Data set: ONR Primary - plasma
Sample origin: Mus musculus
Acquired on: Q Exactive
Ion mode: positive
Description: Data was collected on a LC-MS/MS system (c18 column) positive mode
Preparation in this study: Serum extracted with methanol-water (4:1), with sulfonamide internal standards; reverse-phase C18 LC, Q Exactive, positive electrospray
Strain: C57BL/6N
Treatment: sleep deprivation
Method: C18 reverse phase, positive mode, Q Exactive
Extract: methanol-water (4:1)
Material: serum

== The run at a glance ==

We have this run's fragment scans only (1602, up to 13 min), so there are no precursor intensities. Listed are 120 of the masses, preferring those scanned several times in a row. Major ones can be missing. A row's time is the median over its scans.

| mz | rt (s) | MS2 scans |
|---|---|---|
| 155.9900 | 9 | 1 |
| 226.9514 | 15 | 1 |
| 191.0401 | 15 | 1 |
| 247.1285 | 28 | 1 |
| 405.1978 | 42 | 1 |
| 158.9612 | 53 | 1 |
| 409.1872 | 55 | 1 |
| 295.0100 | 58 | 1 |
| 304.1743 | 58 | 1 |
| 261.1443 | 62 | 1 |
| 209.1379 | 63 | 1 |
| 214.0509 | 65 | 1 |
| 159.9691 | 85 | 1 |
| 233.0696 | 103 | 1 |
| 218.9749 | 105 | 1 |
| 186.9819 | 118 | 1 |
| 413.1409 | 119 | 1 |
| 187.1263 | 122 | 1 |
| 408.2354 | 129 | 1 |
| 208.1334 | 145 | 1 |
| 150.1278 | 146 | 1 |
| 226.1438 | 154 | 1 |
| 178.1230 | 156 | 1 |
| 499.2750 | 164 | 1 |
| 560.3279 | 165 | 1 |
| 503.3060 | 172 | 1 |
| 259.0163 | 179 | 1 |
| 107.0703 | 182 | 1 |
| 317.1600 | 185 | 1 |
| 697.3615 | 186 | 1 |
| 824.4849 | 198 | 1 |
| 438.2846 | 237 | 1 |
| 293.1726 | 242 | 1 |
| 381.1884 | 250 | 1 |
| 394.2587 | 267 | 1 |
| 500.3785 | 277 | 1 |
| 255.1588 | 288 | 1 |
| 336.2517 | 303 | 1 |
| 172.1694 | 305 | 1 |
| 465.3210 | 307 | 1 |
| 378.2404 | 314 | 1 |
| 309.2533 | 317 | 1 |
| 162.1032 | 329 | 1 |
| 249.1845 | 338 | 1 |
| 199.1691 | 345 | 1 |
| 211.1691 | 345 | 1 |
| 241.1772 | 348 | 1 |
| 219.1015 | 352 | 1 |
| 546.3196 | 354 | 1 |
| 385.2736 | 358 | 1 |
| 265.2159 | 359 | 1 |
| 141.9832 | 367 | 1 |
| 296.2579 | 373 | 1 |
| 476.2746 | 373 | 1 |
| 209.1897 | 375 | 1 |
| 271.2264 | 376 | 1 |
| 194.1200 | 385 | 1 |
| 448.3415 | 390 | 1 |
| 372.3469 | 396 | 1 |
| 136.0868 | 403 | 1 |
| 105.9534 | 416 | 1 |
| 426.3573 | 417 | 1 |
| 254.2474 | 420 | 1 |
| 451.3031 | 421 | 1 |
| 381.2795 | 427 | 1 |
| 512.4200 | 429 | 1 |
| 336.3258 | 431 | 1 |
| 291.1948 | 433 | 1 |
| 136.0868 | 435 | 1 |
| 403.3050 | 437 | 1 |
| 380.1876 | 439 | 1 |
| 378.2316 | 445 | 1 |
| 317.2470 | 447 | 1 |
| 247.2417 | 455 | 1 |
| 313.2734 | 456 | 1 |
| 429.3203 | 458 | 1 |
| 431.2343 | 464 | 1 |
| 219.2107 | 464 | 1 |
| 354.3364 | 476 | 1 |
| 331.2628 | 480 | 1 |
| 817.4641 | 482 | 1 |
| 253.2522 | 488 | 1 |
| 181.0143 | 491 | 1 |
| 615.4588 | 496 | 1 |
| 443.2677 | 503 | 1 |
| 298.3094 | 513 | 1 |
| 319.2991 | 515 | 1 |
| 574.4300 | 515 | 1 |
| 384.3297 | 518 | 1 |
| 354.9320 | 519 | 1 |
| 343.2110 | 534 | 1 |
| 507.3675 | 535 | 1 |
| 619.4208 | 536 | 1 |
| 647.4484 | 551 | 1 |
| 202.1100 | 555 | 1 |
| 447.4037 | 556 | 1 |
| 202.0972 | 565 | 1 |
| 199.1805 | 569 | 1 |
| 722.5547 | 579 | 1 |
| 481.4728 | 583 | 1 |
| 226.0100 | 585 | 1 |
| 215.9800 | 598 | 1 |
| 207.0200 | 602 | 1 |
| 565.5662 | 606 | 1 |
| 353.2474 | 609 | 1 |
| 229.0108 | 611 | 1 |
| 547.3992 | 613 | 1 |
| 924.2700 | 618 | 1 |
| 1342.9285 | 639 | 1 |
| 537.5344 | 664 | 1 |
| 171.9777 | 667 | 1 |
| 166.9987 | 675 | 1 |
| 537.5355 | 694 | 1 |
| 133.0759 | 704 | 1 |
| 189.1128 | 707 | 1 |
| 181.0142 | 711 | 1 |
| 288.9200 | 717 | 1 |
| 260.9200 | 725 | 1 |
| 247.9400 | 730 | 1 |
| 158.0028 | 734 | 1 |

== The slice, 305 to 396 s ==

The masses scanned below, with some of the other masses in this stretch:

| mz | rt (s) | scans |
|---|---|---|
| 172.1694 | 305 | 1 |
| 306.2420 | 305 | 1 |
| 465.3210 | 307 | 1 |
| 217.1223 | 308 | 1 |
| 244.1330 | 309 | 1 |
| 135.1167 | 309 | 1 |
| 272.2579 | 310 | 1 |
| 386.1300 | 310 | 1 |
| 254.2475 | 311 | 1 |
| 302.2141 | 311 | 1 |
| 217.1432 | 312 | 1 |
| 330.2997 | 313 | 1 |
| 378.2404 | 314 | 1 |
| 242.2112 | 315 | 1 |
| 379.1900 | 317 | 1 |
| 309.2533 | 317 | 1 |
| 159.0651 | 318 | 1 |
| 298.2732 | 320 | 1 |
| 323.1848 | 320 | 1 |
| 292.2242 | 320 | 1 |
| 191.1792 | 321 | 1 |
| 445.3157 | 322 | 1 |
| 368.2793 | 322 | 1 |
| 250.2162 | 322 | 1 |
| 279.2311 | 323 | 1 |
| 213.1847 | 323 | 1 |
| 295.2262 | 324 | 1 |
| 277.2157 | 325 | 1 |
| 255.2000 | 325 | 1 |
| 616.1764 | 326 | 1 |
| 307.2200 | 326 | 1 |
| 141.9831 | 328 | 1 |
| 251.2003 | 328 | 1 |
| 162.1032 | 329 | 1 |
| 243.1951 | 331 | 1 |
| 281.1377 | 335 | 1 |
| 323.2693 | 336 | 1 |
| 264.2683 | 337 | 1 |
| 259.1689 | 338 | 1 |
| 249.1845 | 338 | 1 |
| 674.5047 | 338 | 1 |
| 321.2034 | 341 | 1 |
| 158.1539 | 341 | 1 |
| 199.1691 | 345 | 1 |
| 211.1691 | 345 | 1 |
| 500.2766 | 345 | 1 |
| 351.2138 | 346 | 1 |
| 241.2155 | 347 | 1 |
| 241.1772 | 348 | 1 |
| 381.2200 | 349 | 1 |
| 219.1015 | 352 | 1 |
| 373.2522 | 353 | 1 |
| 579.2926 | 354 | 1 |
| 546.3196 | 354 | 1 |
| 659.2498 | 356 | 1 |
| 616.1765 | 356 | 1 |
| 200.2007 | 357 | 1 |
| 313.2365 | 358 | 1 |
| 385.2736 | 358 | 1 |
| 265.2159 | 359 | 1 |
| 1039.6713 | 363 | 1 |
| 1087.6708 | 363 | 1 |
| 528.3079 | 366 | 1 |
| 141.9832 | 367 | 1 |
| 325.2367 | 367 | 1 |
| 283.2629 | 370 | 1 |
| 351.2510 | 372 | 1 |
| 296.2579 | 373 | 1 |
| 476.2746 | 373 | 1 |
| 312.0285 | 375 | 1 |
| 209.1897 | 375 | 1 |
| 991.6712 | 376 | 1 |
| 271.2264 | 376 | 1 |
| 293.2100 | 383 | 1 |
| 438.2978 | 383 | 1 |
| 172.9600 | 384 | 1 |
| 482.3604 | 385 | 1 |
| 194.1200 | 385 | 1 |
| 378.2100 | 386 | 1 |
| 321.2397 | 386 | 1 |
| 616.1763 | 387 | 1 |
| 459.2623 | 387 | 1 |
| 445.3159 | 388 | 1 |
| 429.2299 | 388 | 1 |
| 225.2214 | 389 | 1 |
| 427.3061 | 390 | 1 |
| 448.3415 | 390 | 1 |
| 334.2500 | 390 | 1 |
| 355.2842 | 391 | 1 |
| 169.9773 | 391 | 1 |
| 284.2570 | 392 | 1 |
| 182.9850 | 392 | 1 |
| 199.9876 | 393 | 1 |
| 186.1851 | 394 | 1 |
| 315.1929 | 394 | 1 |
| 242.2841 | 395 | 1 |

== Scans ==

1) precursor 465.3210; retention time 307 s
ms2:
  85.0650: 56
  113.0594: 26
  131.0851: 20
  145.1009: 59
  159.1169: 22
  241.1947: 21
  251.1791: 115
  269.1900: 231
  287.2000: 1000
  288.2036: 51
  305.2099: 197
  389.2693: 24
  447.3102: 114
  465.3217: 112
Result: Ion C27H45O6+, likely [M+H]+ of C27H44O6; structure open. Class: Steroids and steroid derivatives.
Annotated peaks: 465.3217 C27H45O6+ precursor | 447.3102 C27H43O5+ (H2O lost) | 305.2099 C19H29O3+ (C8H16O3 lost) | 287.2000 C19H27O2+ (C8H18O4 lost) | 251.1791 C19H23+ | 145.1009 C11H13+ | 85.0650 C5H9O+
Structure candidates for C27H44O6 [M+H]+, most likely first: atroviolacegenin, CC1C2C(CC3C4CC(O)C5CC(O)C(O)CC5(C)C4CCC32C)OC12CCC(CO)CO2 (0.16) | something else (0.84)

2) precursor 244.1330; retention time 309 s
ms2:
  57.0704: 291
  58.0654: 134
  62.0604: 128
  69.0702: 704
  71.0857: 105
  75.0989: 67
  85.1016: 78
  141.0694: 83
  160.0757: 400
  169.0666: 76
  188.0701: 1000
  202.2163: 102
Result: Ion C15H18NO2+, likely [M+H]+ of C15H17NO2; structure open.
Annotated peaks: 188.0701 C11H10NO2+ (C4H8 lost) | 160.0757 C10H10NO+ (C5H8O lost) | 141.0694 C11H9+ (C4H9NO2 lost) | 85.1016 C6H13+ (C9H5NO2 lost) | 71.0857 C5H11+ (C10H7NO2 lost) | 69.0702 C5H9+ (C10H9NO2 lost) | 62.0604 C2H8NO+ (C13H10O lost) | 58.0654 C3H8N+ (C12H10O2 lost) | 57.0704 C4H9+ (C11H9NO2 lost)
Structure candidates for C15H17NO2 [M+H]+, most likely first: Monaprenylindole A, CC(C)=CCc1ccc2c(CC(=O)O)c[nH]c2c1 (0.10) | CC(C)=CCOC(=O)Cc1c[nH]c2ccccc12 (in silico) (0.06) | something else (0.84)

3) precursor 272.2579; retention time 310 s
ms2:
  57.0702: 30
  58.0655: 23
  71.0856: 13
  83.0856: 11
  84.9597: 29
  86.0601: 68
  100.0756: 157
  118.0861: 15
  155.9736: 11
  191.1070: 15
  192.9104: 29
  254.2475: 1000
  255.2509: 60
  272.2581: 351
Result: Ion C16H34NO2+, likely [M+H]+ of C16H33NO2; structure open.
Annotated peaks: 272.2581 C16H34NO2+ precursor | 254.2475 C16H32NO+ (H2O lost) | 100.0756 C5H10NO+ (C11H24O lost) | 86.0601 C4H8NO+ (C12H26O lost)
Structure candidates for C16H33NO2 [M+H]+, most likely first: CCCCCCCCCCCCN1CCOC(O)C1 (in silico) (0.11) | something else (0.89)

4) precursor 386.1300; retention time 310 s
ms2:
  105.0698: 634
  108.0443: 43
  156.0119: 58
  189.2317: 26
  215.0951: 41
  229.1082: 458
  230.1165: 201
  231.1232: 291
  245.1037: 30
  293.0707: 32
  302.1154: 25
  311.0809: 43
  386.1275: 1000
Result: Ion C18H20N5O3S+, likely [M+H]+ of C18H19N5O3S; structure open.
Annotated peaks: 386.1275 C18H20N5O3S+ precursor | 293.0707 C12H13N4O3S+ (C6H7N lost) | 245.1037 C12H13N4O2+ (C6H7NOS lost) | 231.1232 C12H15N4O+ (C6H5NO2S lost) | 230.1165 C12H14N4O+• | 229.1082 C12H13N4O+ (C6H7NO2S lost) | 215.0951 C8H15N4OS+ (C10H5NO2 lost) | 156.0119 C6H6NO2S+ | 108.0443 C6H6NO+ | 105.0698 C8H9+

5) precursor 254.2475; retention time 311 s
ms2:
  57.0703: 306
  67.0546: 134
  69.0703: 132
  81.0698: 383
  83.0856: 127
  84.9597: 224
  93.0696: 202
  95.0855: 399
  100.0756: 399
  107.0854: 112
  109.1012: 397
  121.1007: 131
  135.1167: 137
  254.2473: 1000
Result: Ion formula C16H32NO+; adduct and structure open.
Annotated peaks: 254.2473 C16H32NO+ precursor | 135.1167 C10H15+ | 121.1007 C9H13+ | 109.1012 C8H13+ (C8H19NO lost) | 107.0854 C8H11+ | 100.0756 C5H10NO+ (C11H22 lost) | 95.0855 C7H11+ (C9H21NO lost) | 93.0696 C7H9+ | 83.0856 C6H11+ (C10H21NO lost) | 81.0698 C6H9+ (C10H23NO lost) | 69.0703 C5H9+ (C11H23NO lost) | 67.0546 C5H7+ (C11H25NO lost) | 57.0703 C4H9+ (C12H23NO lost)

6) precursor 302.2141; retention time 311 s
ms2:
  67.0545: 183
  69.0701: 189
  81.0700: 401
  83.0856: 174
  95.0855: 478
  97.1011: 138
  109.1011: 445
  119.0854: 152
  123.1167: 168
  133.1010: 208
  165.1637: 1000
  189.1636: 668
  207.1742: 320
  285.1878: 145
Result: Best ion formula, uncertain: C16H32NO2S+.
Annotated peaks: 285.1878 C16H29O2S+ (NH3 lost) | 207.1742 C14H23O+ | 189.1636 C14H21+ | 165.1637 C12H21+ (C4H11NO2S lost) | 133.1010 C10H13+ | 123.1167 C9H15+ (C7H17NO2S lost) | 119.0854 C9H11+ | 109.1011 C8H13+ (C8H19NO2S lost) | 97.1011 C7H13+ | 95.0855 C7H11+ | 83.0856 C6H11+ | 81.0700 C6H9+ | 69.0701 C5H9+ | 67.0545 C5H7+

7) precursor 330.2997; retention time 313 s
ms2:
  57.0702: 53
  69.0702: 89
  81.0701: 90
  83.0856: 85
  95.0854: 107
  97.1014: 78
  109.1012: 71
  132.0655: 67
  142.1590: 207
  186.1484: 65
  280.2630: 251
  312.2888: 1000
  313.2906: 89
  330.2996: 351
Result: Ion C19H40NO3+, likely [M+H]+ of C19H39NO3; structure open.
Annotated peaks: 330.2996 C19H40NO3+ precursor | 312.2888 C19H38NO2+ (H2O lost) | 280.2630 C18H34NO+ | 186.1484 C10H20NO2+ (C9H20O lost) | 142.1590 C9H20N+ (C10H20O3 lost) | 132.0655 C5H10NO3+ (C14H30 lost) | 109.1012 C8H13+ | 97.1014 C7H13+ | 95.0854 C7H11+ | 83.0856 C6H11+ | 81.0701 C6H9+ | 69.0702 C5H9+ | 57.0702 C4H9+
Structure candidates for C19H39NO3 [M+H]+, most likely first: CCCCCCCCC(N)C(O)CCCCCCCC(=O)OC (in silico) (0.06) | methyl 9-amino-10-hydroxyoctadecanoate, CCCCCCCCC(O)C(N)CCCCCCCC(=O)OC (0.06) | something else (0.88)

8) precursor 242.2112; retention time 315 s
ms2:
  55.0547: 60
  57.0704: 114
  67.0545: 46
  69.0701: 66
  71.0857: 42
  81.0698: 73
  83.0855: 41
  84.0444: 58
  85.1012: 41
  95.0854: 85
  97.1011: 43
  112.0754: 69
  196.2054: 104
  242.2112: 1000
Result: Ion formula C14H28NO2+; adduct and structure open.
Annotated peaks: 242.2112 C14H28NO2+ precursor | 196.2054 C13H26N+ (CH2O2 lost) | 112.0754 C6H10NO+ (C8H18O lost) | 97.1011 C7H13+ (C7H15NO2 lost) | 95.0854 C7H11+ (C7H17NO2 lost) | 85.1012 C6H13+ (C8H15NO2 lost) | 84.0444 C4H6NO+ (C10H22O lost) | 83.0855 C6H11+ (C8H17NO2 lost) | 81.0698 C6H9+ (C8H19NO2 lost) | 71.0857 C5H11+ (C9H17NO2 lost) | 69.0701 C5H9+ (C9H19NO2 lost) | 67.0545 C5H7+ (C9H21NO2 lost) | 57.0704 C4H9+ (C10H19NO2 lost) | 55.0547 C4H7+ (C10H21NO2 lost)

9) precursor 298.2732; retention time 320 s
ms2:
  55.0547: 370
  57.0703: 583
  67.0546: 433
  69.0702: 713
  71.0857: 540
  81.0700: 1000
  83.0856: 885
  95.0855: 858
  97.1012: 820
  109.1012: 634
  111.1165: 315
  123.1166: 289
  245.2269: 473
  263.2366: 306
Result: Ion formula C18H36NO2+; adduct and structure open.
Annotated peaks: 263.2366 C18H31O+ (H2O + NH3 lost) | 245.2269 C18H29+ (2 H2O + NH3 lost) | 123.1166 C9H15+ (C9H21NO2 lost) | 111.1165 C8H15+ (C10H21NO2 lost) | 109.1012 C8H13+ (C10H23NO2 lost) | 97.1012 C7H13+ | 95.0855 C7H11+ | 83.0856 C6H11+ | 81.0700 C6H9+ | 71.0857 C5H11+ | 69.0702 C5H9+ | 67.0546 C5H7+ | 57.0703 C4H9+ | 55.0547 C4H7+

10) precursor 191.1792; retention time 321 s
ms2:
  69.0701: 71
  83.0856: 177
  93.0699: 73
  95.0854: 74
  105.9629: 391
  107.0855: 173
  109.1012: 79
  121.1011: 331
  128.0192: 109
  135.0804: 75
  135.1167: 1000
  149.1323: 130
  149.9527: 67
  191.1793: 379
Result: Ion formula C14H23+; adduct and structure open.
Annotated peaks: 191.1793 C14H23+ precursor | 149.1323 C11H17+ (C3H6 lost) | 135.1167 C10H15+ (C4H8 lost) | 121.1011 C9H13+ (C5H10 lost) | 109.1012 C8H13+ (C6H10 lost) | 107.0855 C8H11+ (C6H12 lost) | 95.0854 C7H11+ (C7H12 lost) | 93.0699 C7H9+ (C7H14 lost) | 83.0856 C6H11+ (C8H12 lost) | 69.0701 C5H9+ (C9H14 lost)

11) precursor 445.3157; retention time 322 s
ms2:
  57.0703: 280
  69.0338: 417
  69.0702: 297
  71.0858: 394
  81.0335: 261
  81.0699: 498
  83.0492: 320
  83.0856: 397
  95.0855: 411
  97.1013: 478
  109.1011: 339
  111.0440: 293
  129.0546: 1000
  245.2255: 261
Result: Ion formula C24H45O7+; adduct and structure open.
Annotated peaks: 129.0546 C6H9O3+ | 111.0440 C6H7O2+ | 109.1011 C8H13+ | 97.1013 C7H13+ | 95.0855 C7H11+ | 83.0856 C6H11+ | 83.0492 C5H7O+ | 81.0699 C6H9+ | 81.0335 C5H5O+ | 71.0858 C5H11+ | 69.0702 C5H9+ | 69.0338 C4H5O+ | 57.0703 C4H9+

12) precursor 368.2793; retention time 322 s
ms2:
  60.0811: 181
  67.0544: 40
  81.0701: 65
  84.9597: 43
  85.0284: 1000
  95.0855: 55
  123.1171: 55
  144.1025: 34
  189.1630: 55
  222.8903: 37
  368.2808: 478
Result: Ion formula C21H38NO4+; adduct and structure open. Class: Fatty Acyls.
Annotated peaks: 368.2808 C21H38NO4+ precursor | 189.1630 C14H21+ (C7H17NO4 lost) | 123.1171 C9H15+ | 95.0855 C7H11+ | 85.0284 C4H5O2+ | 81.0701 C6H9+ | 67.0544 C5H7+ | 60.0811 C3H10N+

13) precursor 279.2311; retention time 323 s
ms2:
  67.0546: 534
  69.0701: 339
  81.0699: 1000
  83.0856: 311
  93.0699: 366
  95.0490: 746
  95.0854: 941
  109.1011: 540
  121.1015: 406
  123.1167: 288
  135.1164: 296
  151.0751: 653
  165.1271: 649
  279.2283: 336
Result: Ion formula C18H31O2+; adduct and structure open.
Annotated peaks: 165.1271 C11H17O+ (C7H14O lost) | 151.0751 C9H11O2+ (C9H20 lost) | 135.1164 C10H15+ (C8H16O2 lost) | 123.1167 C9H15+ (C9H16O2 lost) | 121.1015 C9H13+ (C9H18O2 lost) | 109.1011 C8H13+ (C10H18O2 lost) | 95.0854 C7H11+ (C11H20O2 lost) | 95.0490 C6H7O+ (C12H24O lost) | 93.0699 C7H9+ (C11H22O2 lost) | 83.0856 C6H11+ (C12H20O2 lost) | 81.0699 C6H9+ (C12H22O2 lost) | 69.0701 C5H9+ | 67.0546 C5H7+

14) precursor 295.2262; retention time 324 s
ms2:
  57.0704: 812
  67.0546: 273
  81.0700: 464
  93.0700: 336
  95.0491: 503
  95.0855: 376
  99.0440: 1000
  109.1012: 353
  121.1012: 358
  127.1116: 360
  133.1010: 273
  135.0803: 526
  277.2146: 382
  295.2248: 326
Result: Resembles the [M+H-H2O]+ spectrum of FA 18:2 (m/z 263.2369); the precursor differs by +O2. That gives C18H31O3+. The formula is firmer than the structure.
Annotated peaks: 295.2248 C18H31O3+ precursor | 133.1010 C10H13+ (C8H18O3 lost) | 121.1012 C9H13+ (C9H18O3 lost) | 109.1012 C8H13+ (C10H18O3 lost) | 99.0440 C5H7O2+ (C13H24O lost) | 95.0855 C7H11+ | 95.0491 C6H7O+ | 93.0700 C7H9+ | 81.0700 C6H9+ | 67.0546 C5H7+ | 57.0704 C4H9+

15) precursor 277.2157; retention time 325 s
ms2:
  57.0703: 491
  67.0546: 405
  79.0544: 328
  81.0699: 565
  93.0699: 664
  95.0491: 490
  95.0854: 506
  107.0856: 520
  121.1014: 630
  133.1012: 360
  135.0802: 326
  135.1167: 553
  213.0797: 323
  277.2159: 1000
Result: Ion formula C18H29O2+; adduct and structure open.
Annotated peaks: 277.2159 C18H29O2+ precursor | 135.1167 C10H15+ (C8H14O2 lost) | 135.0802 C9H11O+ (C9H18O lost) | 133.1012 C10H13+ (C8H16O2 lost) | 121.1014 C9H13+ (C9H16O2 lost) | 107.0856 C8H11+ (C10H18O2 lost) | 95.0854 C7H11+ (C11H18O2 lost) | 95.0491 C6H7O+ (C12H22O lost) | 93.0699 C7H9+ (C11H20O2 lost) | 81.0699 C6H9+ (C12H20O2 lost) | 79.0544 C6H7+ (C12H22O2 lost) | 67.0546 C5H7+ | 57.0703 C4H9+

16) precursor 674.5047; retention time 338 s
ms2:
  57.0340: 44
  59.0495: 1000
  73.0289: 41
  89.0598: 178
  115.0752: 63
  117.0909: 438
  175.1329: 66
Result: C33H68O12, seen as [M+NH4]+; assigned to PPG (11), CC(O)COC(C)COC(C)COC(C)COC(C)COC(C)COC(C)COC(C)COC(C)COC(C)COC(C)CO.
Annotated peaks: 175.1329 C9H19O3+ | 117.0909 C6H13O2+ | 115.0752 C6H11O2+ | 89.0598 C4H9O2+ from *COC(C)CO | 73.0289 C3H5O2+ | 59.0495 C3H7O+ | 57.0340 C3H5O+
Structure candidates for C33H68O12 [M+NH4]+, most likely first: PPG (11), CC(O)COC(C)COC(C)COC(C)COC(C)COC(C)COC(C)COC(C)COC(C)COC(C)COC(C)CO (0.93) | something else (0.07)

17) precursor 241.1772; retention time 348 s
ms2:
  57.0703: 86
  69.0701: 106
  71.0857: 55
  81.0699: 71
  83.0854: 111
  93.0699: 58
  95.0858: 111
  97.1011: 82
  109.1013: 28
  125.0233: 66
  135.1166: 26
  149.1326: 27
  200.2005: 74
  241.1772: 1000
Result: Ion C12H26NaO3+, likely [M+Na]+ of C12H26O3; structure open. Class: Organooxygen compounds. This ion alone may not settle the call.
Annotated peaks: 241.1772 C12H26NaO3+ precursor | 149.1326 C11H17+ | 135.1166 C10H15+ | 109.1013 C8H13+ | 97.1011 C7H13+ | 95.0858 C7H11+ | 93.0699 C7H9+ | 83.0854 C6H11+ | 81.0699 C6H9+ | 71.0857 C5H11+ (C7H15NaO3 lost) | 69.0701 C5H9+ | 57.0703 C4H9+ (C8H17NaO3 lost)

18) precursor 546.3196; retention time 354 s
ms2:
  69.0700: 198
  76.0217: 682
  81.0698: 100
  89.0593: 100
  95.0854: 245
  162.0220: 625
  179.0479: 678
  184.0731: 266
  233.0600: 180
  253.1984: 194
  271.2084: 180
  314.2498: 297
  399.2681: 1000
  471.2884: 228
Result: Ion C26H48N3O7S+, likely [M+H]+ of C26H47N3O7S; structure open.
Annotated peaks: 471.2884 C24H43N2O5S+ (C2H5NO2 lost) | 399.2681 C21H39N2O3S+ (C5H9NO4 lost) | 314.2498 C18H36NOS+ | 271.2084 C16H31OS+ | 253.1984 C16H29S+ | 233.0600 C16H9O2+ | 179.0479 C5H11N2O3S+ | 162.0220 C5H8NO3S+ | 95.0854 C7H11+ | 81.0698 C6H9+ | 76.0217 C2H6NS+ | 69.0700 C5H9+

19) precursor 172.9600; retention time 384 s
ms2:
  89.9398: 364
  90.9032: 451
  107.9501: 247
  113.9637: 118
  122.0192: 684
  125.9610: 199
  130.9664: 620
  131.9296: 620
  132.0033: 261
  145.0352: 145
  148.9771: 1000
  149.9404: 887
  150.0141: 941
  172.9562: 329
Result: Reads as inorganic or metal-containing ion.

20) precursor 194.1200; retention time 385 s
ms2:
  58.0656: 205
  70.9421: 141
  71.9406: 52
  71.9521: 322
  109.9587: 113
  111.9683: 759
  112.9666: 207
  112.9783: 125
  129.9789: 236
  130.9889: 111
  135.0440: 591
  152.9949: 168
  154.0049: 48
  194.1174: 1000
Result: Ion C11H16NO2+, likely [M+H]+ of C11H15NO2; structure open. Much of the strong signal is not assigned to this ion.

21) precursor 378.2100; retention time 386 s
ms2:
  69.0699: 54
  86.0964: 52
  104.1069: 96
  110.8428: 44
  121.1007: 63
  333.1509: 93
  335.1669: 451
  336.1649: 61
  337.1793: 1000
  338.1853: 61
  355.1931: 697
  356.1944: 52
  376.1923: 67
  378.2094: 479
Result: Fragments with one fitting formula: 121.1007 C9H13+, 104.1069 C5H14NO+, 86.0964 C5H12N+, 69.0699 C5H9+.

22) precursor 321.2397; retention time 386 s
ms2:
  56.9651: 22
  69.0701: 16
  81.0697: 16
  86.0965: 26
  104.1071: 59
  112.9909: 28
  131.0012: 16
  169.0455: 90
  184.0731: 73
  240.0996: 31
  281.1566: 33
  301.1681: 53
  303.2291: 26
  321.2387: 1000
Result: Mass differences fit H2O to 303.2291. Fragments with one fitting formula: 104.1071 C5H14NO+, 86.0965 C5H12N+, 81.0697 C6H9+, 69.0701 C5H9+. Possible markers: 104.1071 (choline).

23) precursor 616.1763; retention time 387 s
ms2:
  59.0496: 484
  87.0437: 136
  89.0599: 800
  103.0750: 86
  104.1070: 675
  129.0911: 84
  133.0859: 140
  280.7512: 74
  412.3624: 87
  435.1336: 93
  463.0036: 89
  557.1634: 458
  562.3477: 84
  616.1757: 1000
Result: Fragments with one fitting formula: 133.0859 C6H13O3+, 129.0911 C7H13O2+, 104.1070 C5H14NO+, 103.0750 C5H11O2+, 89.0599 C4H9O2+, 87.0437 C4H7O2+, 59.0496 C3H7O+. Possible markers: 133.0859 (polyethylene glycol unit), 104.1070 (choline), 89.0599 (polyethylene glycol unit). Ranked ion formulas (unconfirmed): C28H30N3O13+ 0.26.

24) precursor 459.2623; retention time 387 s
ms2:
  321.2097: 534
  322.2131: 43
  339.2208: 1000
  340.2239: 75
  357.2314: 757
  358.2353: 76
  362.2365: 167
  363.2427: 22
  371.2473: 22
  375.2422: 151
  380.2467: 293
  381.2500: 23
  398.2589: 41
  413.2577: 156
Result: Mass differences fit CH2O2 to 413.2577. Ranked ion formulas (unconfirmed): C21H39N4O5S+ 0.13.

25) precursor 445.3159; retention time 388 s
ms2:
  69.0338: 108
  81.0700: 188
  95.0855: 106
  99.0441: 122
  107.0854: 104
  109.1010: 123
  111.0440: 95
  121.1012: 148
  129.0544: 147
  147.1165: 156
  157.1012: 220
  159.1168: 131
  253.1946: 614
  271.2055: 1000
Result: Best ion formula, uncertain: C24H45O7+. A better scan would help confirm this.

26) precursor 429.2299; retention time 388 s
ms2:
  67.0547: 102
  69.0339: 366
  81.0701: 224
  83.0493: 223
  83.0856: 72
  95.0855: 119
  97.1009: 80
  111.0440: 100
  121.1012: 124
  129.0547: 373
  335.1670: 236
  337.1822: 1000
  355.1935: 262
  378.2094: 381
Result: Fragments with one fitting formula: 129.0547 C6H9O3+, 121.1012 C9H13+, 111.0440 C6H7O2+, 97.1009 C7H13+, 95.0855 C7H11+, 83.0856 C6H11+, 83.0493 C5H7O+, 81.0701 C6H9+, 69.0339 C4H5O+, 67.0547 C5H7+.

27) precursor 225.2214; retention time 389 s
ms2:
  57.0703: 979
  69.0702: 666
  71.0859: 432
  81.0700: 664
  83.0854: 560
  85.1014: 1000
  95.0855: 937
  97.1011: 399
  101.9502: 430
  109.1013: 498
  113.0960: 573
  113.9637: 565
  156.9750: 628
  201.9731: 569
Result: Ion formula C15H29O+; adduct and structure open. A better scan would help confirm this.
Annotated peaks: 113.0960 C7H13O+ (C8H16 lost) | 109.1013 C8H13+ (C7H16O lost) | 97.1011 C7H13+ (C8H16O lost) | 95.0855 C7H11+ (C8H18O lost) | 85.1014 C6H13+ (C9H16O lost) | 83.0854 C6H11+ (C9H18O lost) | 81.0700 C6H9+ (C9H20O lost) | 71.0859 C5H11+ (C10H18O lost) | 69.0702 C5H9+ (C10H20O lost) | 57.0703 C4H9+ (C11H20O lost)

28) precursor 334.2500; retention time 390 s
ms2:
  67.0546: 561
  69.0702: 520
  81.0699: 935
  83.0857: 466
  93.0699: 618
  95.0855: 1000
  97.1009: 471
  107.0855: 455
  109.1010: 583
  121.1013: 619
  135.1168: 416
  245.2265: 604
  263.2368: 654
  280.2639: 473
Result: Fragments with one fitting formula: 135.1168 C10H15+, 121.1013 C9H13+, 109.1010 C8H13+, 107.0855 C8H11+, 97.1009 C7H13+, 95.0855 C7H11+, 93.0699 C7H9+, 83.0857 C6H11+, 81.0699 C6H9+, 69.0702 C5H9+, 67.0546 C5H7+. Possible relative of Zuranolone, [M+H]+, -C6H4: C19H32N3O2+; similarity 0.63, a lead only.

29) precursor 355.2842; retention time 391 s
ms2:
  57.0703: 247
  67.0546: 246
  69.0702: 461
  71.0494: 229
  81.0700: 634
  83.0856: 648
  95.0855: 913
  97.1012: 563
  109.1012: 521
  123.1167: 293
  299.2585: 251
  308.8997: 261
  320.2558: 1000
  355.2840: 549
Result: Ion formula C21H39O4+; adduct and structure open.
Annotated peaks: 355.2840 C21H39O4+ precursor | 299.2585 C18H35O3+ (C3H4O lost) | 123.1167 C9H15+ | 109.1012 C8H13+ | 97.1012 C7H13+ | 95.0855 C7H11+ | 83.0856 C6H11+ | 81.0700 C6H9+ | 71.0494 C4H7O+ | 69.0702 C5H9+ | 67.0546 C5H7+ | 57.0703 C4H9+

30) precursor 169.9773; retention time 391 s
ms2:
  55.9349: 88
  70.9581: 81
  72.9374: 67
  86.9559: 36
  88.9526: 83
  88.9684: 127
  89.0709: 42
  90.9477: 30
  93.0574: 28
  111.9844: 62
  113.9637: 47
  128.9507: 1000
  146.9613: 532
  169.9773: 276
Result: Reads as inorganic or metal-containing ion.

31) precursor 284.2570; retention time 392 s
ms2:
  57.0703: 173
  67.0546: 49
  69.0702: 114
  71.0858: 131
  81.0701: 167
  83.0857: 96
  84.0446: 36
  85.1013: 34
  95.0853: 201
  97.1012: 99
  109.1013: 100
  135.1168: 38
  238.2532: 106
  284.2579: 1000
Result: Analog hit: FA 16:1 | [M+H]+ | delta +29.0265 | +CH3N. So [M+H]+ of C17H33NO2. The scaffold is a hypothesis.
Annotated peaks: 284.2579 C17H34NO2+ precursor | 135.1168 C10H15+ | 109.1013 C8H13+ (C9H21NO2 lost) | 97.1012 C7H13+ (C10H21NO2 lost) | 95.0853 C7H11+ (C10H23NO2 lost) | 85.1013 C6H13+ (C11H21NO2 lost) | 84.0446 C4H6NO+ | 83.0857 C6H11+ | 81.0701 C6H9+ | 71.0858 C5H11+ | 69.0702 C5H9+ | 67.0546 C5H7+ | 57.0703 C4H9+

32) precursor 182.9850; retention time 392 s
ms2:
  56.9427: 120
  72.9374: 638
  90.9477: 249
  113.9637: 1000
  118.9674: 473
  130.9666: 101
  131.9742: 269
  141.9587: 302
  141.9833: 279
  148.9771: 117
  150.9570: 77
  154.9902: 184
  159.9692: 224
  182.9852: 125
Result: Reads as inorganic or metal-containing ion.

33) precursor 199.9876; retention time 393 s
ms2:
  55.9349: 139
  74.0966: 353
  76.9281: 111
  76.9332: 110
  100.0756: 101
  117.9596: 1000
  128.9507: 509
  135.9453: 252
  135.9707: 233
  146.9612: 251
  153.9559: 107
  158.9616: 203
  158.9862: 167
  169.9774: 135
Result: Reads as inorganic or metal-containing ion.

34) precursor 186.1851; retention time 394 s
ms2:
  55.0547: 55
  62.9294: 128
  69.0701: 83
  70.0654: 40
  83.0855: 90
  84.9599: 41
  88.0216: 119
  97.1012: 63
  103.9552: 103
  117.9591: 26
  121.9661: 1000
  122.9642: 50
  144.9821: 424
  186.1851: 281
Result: Best ion formula, uncertain: C11H24NO+. This spectrum alone may not be enough to confirm it. Much of the strong signal is not assigned to this ion.

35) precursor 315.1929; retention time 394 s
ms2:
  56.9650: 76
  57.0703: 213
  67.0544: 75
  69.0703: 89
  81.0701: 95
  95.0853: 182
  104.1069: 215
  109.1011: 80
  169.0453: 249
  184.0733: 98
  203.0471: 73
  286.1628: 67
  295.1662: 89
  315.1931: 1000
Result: Fragments with one fitting formula: 109.1011 C8H13+, 104.1069 C5H14NO+, 95.0853 C7H11+, 81.0701 C6H9+, 69.0703 C5H9+, 67.0544 C5H7+, 57.0703 C4H9+. Possible markers: 104.1069 (choline).

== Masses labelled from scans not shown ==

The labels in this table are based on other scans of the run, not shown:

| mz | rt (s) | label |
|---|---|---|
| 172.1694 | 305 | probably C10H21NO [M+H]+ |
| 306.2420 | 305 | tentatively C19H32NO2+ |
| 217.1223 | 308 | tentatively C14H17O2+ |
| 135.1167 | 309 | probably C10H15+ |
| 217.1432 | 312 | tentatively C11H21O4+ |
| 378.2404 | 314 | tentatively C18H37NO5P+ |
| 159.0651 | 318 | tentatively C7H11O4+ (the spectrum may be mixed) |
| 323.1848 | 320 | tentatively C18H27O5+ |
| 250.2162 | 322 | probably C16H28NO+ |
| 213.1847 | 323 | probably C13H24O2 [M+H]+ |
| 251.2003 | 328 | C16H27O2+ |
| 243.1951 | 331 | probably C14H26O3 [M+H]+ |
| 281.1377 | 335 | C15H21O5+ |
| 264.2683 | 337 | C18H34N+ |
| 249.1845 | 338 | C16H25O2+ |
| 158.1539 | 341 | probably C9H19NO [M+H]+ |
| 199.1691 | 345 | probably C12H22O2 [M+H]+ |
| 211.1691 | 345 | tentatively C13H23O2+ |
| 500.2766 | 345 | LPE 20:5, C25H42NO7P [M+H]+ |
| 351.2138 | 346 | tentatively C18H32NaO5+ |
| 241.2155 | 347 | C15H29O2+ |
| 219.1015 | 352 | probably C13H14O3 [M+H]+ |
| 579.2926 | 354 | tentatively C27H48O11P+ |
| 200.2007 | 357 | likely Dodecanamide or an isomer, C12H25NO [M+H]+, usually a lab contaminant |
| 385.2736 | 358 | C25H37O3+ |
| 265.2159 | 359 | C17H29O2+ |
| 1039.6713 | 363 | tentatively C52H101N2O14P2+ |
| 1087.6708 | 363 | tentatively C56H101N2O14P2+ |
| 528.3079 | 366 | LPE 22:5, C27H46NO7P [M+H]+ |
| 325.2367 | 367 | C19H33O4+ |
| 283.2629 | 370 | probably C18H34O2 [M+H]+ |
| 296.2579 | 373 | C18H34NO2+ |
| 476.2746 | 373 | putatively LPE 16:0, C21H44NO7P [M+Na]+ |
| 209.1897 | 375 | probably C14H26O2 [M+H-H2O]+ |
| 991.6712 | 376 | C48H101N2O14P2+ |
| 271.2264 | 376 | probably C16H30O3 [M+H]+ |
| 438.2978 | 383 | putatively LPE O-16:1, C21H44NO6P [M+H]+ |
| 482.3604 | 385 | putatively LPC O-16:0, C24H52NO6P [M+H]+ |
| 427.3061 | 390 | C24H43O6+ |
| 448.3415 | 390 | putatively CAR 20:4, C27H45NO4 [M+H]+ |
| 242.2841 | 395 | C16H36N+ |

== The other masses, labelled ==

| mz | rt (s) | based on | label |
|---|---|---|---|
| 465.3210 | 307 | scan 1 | probably C27H44O6 [M+H]+ |
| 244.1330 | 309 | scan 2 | probably C15H17NO2 [M+H]+ |
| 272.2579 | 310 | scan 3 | probably C16H33NO2 [M+H]+ |
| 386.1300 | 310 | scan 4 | probably C18H19N5O3S [M+H]+ |
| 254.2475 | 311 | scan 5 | C16H32NO+ |
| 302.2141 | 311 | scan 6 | tentatively C16H32NO2S+ |
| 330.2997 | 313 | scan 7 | probably C19H39NO3 [M+H]+ |
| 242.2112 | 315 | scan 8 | C14H28NO2+ |
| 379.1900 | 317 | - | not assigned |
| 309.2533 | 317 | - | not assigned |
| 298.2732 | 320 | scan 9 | C18H36NO2+ |
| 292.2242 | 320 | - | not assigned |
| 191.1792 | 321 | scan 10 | C14H23+ |
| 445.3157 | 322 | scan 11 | C24H45O7+ |
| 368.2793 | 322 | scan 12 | C21H38NO4+ |
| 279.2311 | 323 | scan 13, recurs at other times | C18H31O2+ (perhaps background, or a peak's tail) |
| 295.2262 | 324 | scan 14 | C18H31O3+ |
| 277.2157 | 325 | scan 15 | C18H29O2+ |
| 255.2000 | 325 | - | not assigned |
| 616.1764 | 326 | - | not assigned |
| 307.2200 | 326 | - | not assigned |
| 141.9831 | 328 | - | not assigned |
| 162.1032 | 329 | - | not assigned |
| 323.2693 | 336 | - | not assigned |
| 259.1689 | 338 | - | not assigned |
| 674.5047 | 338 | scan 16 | PPG (11), C33H68O12 [M+NH4]+, usually a lab contaminant |
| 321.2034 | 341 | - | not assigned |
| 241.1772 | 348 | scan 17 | probably C12H26O3 [M+Na]+ |
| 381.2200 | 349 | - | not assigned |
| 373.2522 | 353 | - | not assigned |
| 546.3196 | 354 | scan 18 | probably C26H47N3O7S [M+H]+ |
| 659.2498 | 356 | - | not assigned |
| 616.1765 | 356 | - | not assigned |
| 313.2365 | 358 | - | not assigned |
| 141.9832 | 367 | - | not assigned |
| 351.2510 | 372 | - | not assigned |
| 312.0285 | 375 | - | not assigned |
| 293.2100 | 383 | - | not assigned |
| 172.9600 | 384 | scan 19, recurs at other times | probably an inorganic or metal-containing ion (perhaps background, or a peak's tail) |
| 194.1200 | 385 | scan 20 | probably C11H15NO2 [M+H]+ (the spectrum may be mixed) |
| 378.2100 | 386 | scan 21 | not assigned |
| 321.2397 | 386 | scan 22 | not assigned |
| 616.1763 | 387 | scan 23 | not assigned |
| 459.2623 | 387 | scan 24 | not assigned |
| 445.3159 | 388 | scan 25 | tentatively C24H45O7+ |
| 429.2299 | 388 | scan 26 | not assigned |
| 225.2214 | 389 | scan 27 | probably C15H29O+ |
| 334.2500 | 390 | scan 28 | not assigned |
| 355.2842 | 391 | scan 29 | C21H39O4+ |
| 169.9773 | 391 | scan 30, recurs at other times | probably an inorganic or metal-containing ion (perhaps background, or a peak's tail) |
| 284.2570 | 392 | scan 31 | probably C17H33NO2 [M+H]+ |
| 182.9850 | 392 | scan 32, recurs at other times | probably an inorganic or metal-containing ion (perhaps background, or a peak's tail) |
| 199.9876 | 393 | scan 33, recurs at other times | probably an inorganic or metal-containing ion (perhaps background, or a peak's tail) |
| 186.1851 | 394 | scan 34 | tentatively C11H24NO+ (the spectrum may be mixed) |
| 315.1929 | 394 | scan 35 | not assigned |